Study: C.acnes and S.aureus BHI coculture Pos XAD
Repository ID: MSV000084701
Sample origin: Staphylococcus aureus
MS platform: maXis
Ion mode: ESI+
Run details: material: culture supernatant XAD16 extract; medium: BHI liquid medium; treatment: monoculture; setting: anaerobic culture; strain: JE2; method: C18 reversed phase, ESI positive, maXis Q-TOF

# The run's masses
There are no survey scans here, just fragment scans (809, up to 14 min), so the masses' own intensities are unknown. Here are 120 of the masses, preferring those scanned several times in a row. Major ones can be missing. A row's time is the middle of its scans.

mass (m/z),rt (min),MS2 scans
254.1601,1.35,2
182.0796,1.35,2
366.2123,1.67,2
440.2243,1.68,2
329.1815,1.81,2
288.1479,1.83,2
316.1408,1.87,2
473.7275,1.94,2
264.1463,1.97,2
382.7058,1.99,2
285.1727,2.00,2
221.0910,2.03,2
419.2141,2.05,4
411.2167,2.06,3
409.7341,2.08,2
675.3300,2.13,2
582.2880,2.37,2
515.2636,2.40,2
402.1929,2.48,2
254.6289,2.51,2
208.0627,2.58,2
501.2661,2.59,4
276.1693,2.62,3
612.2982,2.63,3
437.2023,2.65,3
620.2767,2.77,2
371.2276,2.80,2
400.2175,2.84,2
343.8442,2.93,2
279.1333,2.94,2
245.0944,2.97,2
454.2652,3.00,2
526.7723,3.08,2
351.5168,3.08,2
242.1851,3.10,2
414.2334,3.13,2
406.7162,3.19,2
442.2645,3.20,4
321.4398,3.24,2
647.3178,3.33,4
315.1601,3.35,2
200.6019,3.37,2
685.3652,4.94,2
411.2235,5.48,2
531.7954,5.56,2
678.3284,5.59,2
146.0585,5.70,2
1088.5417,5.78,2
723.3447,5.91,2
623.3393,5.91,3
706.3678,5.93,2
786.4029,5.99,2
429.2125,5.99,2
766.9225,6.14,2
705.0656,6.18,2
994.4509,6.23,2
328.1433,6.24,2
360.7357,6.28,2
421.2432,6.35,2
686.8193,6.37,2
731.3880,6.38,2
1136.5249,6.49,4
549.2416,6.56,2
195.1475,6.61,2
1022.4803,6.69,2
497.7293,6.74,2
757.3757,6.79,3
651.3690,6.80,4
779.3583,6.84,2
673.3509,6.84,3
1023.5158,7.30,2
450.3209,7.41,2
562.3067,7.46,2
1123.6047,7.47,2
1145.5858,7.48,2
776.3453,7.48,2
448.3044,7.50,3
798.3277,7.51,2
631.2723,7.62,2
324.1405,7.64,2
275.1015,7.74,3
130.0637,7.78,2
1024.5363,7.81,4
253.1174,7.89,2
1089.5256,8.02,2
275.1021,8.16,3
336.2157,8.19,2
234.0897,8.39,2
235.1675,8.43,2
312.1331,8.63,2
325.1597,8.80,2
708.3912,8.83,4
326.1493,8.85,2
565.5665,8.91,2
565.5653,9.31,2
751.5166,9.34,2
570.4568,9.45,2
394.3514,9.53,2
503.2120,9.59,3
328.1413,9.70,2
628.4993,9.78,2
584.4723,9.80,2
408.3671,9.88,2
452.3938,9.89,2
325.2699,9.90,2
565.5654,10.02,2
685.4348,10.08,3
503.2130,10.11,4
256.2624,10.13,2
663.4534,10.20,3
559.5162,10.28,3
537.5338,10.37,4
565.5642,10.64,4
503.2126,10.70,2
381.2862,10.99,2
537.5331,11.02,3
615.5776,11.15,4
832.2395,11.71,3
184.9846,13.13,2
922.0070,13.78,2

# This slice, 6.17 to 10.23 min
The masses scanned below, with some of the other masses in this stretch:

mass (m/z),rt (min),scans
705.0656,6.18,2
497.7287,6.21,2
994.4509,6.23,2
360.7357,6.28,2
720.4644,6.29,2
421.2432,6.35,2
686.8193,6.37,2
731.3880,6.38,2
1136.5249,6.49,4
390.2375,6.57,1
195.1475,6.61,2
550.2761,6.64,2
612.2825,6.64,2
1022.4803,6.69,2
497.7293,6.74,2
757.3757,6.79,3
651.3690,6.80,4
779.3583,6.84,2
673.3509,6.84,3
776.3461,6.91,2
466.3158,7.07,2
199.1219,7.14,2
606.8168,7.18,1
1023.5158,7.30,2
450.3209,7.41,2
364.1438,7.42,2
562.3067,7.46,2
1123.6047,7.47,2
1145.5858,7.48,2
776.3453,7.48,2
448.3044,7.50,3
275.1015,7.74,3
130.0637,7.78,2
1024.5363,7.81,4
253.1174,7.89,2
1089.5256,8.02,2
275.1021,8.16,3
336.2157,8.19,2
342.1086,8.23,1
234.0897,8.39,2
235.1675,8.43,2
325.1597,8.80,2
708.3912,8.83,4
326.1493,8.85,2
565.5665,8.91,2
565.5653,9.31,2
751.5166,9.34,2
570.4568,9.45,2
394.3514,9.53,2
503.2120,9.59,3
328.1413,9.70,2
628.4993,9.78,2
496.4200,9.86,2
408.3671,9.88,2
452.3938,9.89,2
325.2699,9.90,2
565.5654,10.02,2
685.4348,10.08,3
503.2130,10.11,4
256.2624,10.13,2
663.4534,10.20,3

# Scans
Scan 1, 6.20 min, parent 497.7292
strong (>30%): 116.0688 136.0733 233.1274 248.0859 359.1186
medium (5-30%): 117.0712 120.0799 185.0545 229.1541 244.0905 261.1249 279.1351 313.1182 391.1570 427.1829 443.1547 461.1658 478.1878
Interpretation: Fragments with one fitting formula: 120.0799 C8H10N+, 116.0688 C5H10NO2+.

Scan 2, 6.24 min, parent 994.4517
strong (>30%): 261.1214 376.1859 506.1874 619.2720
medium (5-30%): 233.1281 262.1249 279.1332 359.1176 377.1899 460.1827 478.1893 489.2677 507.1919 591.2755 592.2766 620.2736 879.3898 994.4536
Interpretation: Tentative composition C47H64N9O15+.
Peak formulas, by exact mass: 994.4536 C47H64N9O15+ (precursor); 261.1214 C14H17N2O3+; 233.1281 C13H17N2O2+

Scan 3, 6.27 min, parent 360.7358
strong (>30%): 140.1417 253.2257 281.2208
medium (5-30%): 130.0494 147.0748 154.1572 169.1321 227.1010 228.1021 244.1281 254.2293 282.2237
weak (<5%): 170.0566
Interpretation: Fragments with one fitting formula: 154.1572 C10H20N+, 147.0748 C5H11N2O3+, 140.1417 C9H18N+, 130.0494 C5H8NO3+.

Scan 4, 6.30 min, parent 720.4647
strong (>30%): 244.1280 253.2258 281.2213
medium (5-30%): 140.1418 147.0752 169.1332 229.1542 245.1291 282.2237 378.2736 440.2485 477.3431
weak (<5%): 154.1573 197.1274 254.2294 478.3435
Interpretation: Fragments with one fitting formula: 169.1332 C9H17N2O+, 147.0752 C5H11N2O3+, 140.1418 C9H18N+.

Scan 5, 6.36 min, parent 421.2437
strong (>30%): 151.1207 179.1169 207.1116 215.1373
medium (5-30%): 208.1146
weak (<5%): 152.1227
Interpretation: C21H33N4O5+; most likely C21H32N4O5 as [M+H]+. No structure assigned. Class: Carboxylic acids and derivatives.
Peak formulas, by exact mass: 215.1373 C10H19N2O3+; 207.1116 C11H15N2O2+; 179.1169 C10H15N2O+

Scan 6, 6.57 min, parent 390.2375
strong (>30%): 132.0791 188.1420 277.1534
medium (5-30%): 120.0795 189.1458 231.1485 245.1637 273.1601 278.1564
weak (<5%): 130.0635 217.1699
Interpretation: Tentative composition C21H32N3O4+.
Peak formulas, by exact mass: 277.1534 C15H21N2O3+; 245.1637 C15H21N2O+; 231.1485 C14H19N2O+; 188.1420 C13H18N+; 132.0791 C9H10N+; 130.0635 C9H8N+; 120.0795 C8H10N+

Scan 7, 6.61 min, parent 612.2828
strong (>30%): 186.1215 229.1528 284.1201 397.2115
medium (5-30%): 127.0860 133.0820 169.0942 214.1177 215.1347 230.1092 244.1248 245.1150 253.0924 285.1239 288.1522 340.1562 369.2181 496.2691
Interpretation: Fragments with one fitting formula: 127.0860 C6H11N2O+.

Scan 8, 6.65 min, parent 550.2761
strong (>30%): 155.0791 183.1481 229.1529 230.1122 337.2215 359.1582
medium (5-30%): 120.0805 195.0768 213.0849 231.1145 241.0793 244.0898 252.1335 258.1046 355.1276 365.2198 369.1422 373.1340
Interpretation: Fragments with one fitting formula: 120.0805 C8H10N+.

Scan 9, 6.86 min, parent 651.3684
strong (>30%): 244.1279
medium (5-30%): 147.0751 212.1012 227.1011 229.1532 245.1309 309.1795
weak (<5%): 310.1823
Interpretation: C31H51N6O9+; most likely C31H50N6O9 as [M+H]+. No structure assigned.
Peak formulas, by exact mass: 244.1279 C10H18N3O4+; 229.1532 C11H21N2O3+; 212.1012 C9H14N3O3+; 147.0751 C5H11N2O3+

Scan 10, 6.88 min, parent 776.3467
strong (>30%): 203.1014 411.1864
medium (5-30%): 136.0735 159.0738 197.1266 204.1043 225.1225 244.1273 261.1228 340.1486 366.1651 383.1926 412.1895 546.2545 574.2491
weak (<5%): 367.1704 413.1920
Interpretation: C35H50N7O13+; most likely C35H49N7O13 as [M+H]+. No structure assigned. Class: Polypeptides.
Structure candidates for C35H49N7O13 [M+H]+, most likely first: CC(C)CC(NC(=O)C1CCC(=O)N1)C(=O)NC(CC(=O)O)C(=O)NC(C)C(=O)NC(Cc1ccc(O)cc1)C(=O)N1CCCC1C(=O)NC(CO)C(=O)O (in silico), p=0.10; other, p=0.90
Peak formulas, by exact mass: 383.1926 C22H27N2O4+; 261.1228 C14H17N2O3+; 225.1225 C11H17N2O3+; 197.1266 C10H17N2O2+; 136.0735 C6H8N4+•

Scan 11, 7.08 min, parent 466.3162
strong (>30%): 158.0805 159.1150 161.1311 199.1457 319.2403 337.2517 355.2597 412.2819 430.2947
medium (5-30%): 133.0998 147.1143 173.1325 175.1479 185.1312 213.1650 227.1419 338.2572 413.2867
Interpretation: glycohyocholic acid, C26H43NO6, [M+H]+, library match (level 2). SMILES CC(CCC(=O)NCC(=O)O)C1CCC2C3C(O)C(O)C4CC(O)CCC4(C)C3CCC12C. Belongs to Steroids and steroid derivatives.
Peak formulas, by exact mass: 430.2947 C26H40NO4+ loss of 2 H2O; 412.2819 C26H38NO3+ loss of 3 H2O; 355.2597 C24H35O2+; 337.2517 C24H33O+; 319.2403 C24H31+; 227.1419 C16H19O+; 199.1457 C15H19+; 185.1312 C14H17+; 175.1479 C13H19+; 161.1311 C12H17+; 159.1150 C12H15+; 158.0805 C7H12NO3+ from *C(C)CCC(=O)NCC(=O)O; 133.0998 C10H13+

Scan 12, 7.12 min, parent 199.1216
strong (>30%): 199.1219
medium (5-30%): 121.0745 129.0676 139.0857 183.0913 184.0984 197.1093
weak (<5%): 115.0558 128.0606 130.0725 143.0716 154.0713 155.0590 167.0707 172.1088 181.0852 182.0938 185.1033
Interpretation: C13H15N2+; most likely C13H14N2 as [M+H]+. No structure assigned.
Structure candidates for C13H14N2 [M+H]+, most likely first: 3-benzyl-2,5-dimethylpyrazine, Cc1cnc(C)c(Cc2ccccc2)n1, p=0.15; 2-benzyl-3,5-dimethylpyrazine, Cc1cnc(Cc2ccccc2)c(C)n1, p=0.07; 5-benzyl-2,3-dimethylpyrazine, Cc1ncc(Cc2ccccc2)nc1C, p=0.07; other, p=0.71
Peak formulas, by exact mass: 199.1219 C13H15N2+ (precursor); 184.0984 C12H12N2+•; 183.0913 C12H11N2+ loss of CH4; 167.0707 C12H9N+•; 155.0590 C10H7N2+ loss of C3H8; 143.0716 C10H9N+•; 128.0606 C10H8+•; 121.0745 C7H9N2+ loss of C6H6

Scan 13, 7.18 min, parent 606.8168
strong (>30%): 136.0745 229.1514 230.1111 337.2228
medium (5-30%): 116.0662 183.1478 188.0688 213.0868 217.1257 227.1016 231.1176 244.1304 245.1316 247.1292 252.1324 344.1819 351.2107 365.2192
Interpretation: Not annotated.

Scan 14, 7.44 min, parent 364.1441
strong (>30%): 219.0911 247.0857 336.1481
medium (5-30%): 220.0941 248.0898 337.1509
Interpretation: C24H18N3O+; most likely C24H17N3O as [M+H]+. No structure assigned. Class: Indoles and derivatives.
Peak formulas, by exact mass: 336.1481 C23H18N3+ loss of CO; 247.0857 C16H11N2O+; 219.0911 C15H11N2+

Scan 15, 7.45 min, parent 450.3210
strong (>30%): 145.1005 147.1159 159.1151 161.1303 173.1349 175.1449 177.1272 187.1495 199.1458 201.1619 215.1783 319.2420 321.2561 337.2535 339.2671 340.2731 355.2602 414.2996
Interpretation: Formula C26H43NO5, ion [M+H]+. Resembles Glycoursodeoxycholic acid (CC(CCC(=O)NCC(=O)O)C1CCC2C3C(O)CC4CC(O)CCC4(C)C3CCC12C) but not peak for peak; possibly an isomer. Could also be Glycohyodeoxycholic acid (CC(CCC(=O)NCC(=O)O)C1CCC2C3CC(O)C4CC(O)CCC4(C)C3CCC12C).
Peak formulas, by exact mass: 414.2996 C26H40NO3+ loss of 2 H2O; 339.2671 C24H35O+; 321.2561 C24H33+; 215.1783 C16H23+; 201.1619 C15H21+; 199.1458 C15H19+; 177.1272 C12H17O+; 161.1303 C12H17+; 159.1151 C12H15+; 147.1159 C11H15+; 145.1005 C11H13+

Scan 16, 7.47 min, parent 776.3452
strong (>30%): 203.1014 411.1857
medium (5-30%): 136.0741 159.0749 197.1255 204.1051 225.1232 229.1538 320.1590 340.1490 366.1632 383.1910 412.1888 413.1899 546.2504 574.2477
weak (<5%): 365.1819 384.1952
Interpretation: C35H50N7O13+; most likely C35H49N7O13 as [M+H]+. No structure assigned. Class: Polypeptides.
Structure candidates for C35H49N7O13 [M+H]+, most likely first: CC(C)CC(NC(=O)C1CCC(=O)N1)C(=O)NC(CC(=O)O)C(=O)NC(C)C(=O)NC(Cc1ccc(O)cc1)C(=O)N1CCCC1C(=O)NC(CO)C(=O)O (in silico), p=0.10; other, p=0.90
Peak formulas, by exact mass: 383.1910 C17H27N4O6+; 229.1538 C11H21N2O3+; 225.1232 C14H15N3+•; 159.0749 C6H11N2O3+; 136.0741 C8H10NO+

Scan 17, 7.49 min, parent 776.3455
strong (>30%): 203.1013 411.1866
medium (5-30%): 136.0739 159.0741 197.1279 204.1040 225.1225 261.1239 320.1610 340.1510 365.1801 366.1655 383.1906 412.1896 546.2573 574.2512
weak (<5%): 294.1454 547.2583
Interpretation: C35H50N7O13+; most likely C35H49N7O13 as [M+H]+. No structure assigned.
Structure candidates for C35H49N7O13 [M+H]+, most likely first: CC(C)CC(NC(=O)C1CCC(=O)N1)C(=O)NC(CC(=O)O)C(=O)NC(C)C(=O)NC(Cc1ccc(O)cc1)C(=O)N1CCCC1C(=O)NC(CO)C(=O)O (in silico), p=0.10; other, p=0.90
Peak formulas, by exact mass: 574.2512 C32H36N3O7+; 225.1225 C11H17N2O3+; 197.1279 C10H17N2O2+; 136.0739 C8H10NO+

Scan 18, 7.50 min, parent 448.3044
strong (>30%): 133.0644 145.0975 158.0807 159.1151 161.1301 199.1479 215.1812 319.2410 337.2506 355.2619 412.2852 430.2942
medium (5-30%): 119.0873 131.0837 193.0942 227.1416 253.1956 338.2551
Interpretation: Composition C26H42NO5+; not identified further. Class: Steroids and steroid derivatives.
Peak formulas, by exact mass: 430.2942 C26H40NO4+ loss of H2O; 355.2619 C24H35O2+ loss of C2H7NO3; 337.2506 C24H33O+; 319.2410 C24H31+; 227.1416 C16H19O+; 199.1479 C15H19+; 159.1151 C12H15+; 158.0807 C7H12NO3+; 133.0644 C9H9O+; 131.0837 C10H11+

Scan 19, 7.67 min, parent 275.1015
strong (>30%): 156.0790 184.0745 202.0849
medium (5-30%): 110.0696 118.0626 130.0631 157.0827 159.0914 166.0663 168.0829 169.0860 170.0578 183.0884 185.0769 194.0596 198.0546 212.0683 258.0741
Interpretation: Best formula C14H14N2O4 as [M+H]+; not identified further.
Peak formulas, by exact mass: 258.0741 C14H12NO4+ loss of NH3; 212.0683 C13H10NO2+ loss of CH5NO2; 202.0849 C12H12NO2+ loss of C2H3NO2; 198.0546 C12H8NO2+ loss of C2H7NO2; 194.0596 C13H8NO+; 170.0578 C11H8NO+; 159.0914 C10H11N2+; 156.0790 C11H10N+

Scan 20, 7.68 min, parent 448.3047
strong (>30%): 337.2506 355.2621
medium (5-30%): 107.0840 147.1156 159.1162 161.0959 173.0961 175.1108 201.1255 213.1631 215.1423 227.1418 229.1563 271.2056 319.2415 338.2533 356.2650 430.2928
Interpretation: Composition C26H42NO5+; not identified further. Class: Steroids and steroid derivatives.
Peak formulas, by exact mass: 430.2928 C26H40NO4+ loss of H2O; 355.2621 C24H35O2+ loss of C2H7NO3; 337.2506 C24H33O+; 319.2415 C24H31+; 229.1563 C16H21O+; 227.1418 C16H19O+; 215.1423 C15H19O+; 213.1631 C16H21+; 201.1255 C14H17O+; 175.1108 C12H15O+; 161.0959 C11H13O+; 159.1162 C12H15+; 147.1156 C11H15+; 107.0840 C8H11+

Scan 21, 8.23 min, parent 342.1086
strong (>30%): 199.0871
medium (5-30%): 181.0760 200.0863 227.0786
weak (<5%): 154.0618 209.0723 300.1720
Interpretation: Tentative composition C17H16N3O5+. A better scan would help confirm this.

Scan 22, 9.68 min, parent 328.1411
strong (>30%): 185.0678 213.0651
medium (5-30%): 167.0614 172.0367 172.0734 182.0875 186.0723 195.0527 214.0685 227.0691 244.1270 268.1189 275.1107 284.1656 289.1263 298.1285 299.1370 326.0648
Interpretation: Precursor loses CH2O to 298.1285, C2H4O2 to 268.1189.

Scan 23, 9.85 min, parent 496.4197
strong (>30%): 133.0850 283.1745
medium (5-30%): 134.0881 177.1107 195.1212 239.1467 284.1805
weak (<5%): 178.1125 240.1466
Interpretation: C26H58NO7+; most likely C26H54O7 as [M+NH4]+. No structure assigned.
Structure candidates for C26H54O7 [M+NH4]+, most likely first: 3,6,9,12,15,18-Hexaoxadotriacontan-1-ol, CCCCCCCCCCCCCCOCCOCCOCCOCCOCCOCCO, p=0.43; CCCCCCCCCCCCC(C)OCCOCCOCCOCCOCCOCCO (in silico), p=0.07; other, p=0.50
Peak formulas, by exact mass: 283.1745 C12H27O7+; 239.1467 C10H23O6+; 195.1212 C8H19O5+

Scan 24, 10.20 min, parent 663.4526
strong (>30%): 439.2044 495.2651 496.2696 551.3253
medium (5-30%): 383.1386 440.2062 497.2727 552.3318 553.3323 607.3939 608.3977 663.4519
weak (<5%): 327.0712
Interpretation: Level 2: Tris(2,4-di-tert-butylphenyl)phosphate | C42H63O4P | [M+H]+ | CC(C)(C)c1ccc(OP(=O)(Oc2ccc(C(C)(C)C)cc2C(C)(C)C)Oc2ccc(C(C)(C)C)cc2C(C)(C)C)c(C(C)(C)C)c1.
Peak formulas, by exact mass: 663.4519 C42H64O4P+ (precursor); 552.3318 C34H49O4P+•; 551.3253 C34H48O4P+; 495.2651 C30H40O4P+; 383.1386 C22H24O4P+

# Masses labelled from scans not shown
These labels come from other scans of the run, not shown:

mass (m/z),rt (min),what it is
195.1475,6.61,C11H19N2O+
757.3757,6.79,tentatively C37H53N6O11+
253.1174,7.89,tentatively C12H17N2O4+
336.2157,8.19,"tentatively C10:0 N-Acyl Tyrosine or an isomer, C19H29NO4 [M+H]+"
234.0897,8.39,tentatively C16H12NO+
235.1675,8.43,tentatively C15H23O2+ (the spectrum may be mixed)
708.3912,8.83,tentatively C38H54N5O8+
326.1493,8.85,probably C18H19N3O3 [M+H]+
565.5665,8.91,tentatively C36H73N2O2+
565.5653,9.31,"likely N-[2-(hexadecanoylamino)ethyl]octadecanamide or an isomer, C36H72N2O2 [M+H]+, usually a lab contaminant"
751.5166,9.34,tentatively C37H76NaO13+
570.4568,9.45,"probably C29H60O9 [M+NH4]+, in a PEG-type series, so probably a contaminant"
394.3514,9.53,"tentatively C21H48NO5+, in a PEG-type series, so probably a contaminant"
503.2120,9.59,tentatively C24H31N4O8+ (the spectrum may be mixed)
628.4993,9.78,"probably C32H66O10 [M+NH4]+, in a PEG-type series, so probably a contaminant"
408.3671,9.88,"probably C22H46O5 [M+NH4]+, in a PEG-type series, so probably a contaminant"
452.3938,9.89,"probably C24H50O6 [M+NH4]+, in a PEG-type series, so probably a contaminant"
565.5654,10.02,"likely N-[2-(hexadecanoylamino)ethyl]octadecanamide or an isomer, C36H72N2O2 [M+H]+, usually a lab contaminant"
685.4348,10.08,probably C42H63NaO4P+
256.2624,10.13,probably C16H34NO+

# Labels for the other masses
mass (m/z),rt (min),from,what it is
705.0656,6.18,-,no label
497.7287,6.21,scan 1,no label
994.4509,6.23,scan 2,tentatively C47H64N9O15+
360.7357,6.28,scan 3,no label
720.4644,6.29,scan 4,no label
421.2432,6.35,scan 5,probably C21H32N4O5 [M+H]+
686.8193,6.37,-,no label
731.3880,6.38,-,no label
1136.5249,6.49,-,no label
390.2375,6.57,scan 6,tentatively C21H32N3O4+
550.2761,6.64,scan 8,no label
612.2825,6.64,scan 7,no label
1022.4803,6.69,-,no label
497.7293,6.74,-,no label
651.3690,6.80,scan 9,probably C31H50N6O9 [M+H]+
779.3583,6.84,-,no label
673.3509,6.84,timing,probably [M+Na]+ of the molecule that gives 651.3690 (C31H50N6O9)
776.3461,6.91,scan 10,probably C35H49N7O13 [M+H]+
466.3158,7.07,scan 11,"putatively glycohyocholic acid, C26H43NO6 [M+H]+"
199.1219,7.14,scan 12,probably C13H14N2 [M+H]+
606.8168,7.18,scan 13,no label
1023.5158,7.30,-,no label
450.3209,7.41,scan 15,"tentatively Glycoursodeoxycholic acid or an isomer, C26H43NO5 [M+H]+"
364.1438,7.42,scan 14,probably C24H17N3O [M+H]+
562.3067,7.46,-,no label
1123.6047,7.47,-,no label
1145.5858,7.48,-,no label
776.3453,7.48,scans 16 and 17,probably C35H49N7O13 [M+H]+
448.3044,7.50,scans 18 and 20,C26H42NO5+
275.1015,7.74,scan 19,probably C14H14N2O4 [M+H]+
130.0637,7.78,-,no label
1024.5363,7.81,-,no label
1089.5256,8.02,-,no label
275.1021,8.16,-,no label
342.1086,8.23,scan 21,tentatively C17H16N3O5+
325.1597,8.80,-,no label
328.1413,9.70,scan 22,no label
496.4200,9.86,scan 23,"probably C26H54O7 [M+NH4]+, in a PEG-type series, so probably a contaminant"
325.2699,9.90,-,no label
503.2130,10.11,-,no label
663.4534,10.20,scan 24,"putatively Tris(2,4-di-tert-butylphenyl)phosphate, C42H63O4P [M+H]+, usually a lab contaminant"

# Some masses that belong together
- At 6.80 min, 2 masses probably come from one molecule, C31H50N6O9: 651.3690 [M+H]+ and 673.3509 [M+Na]+.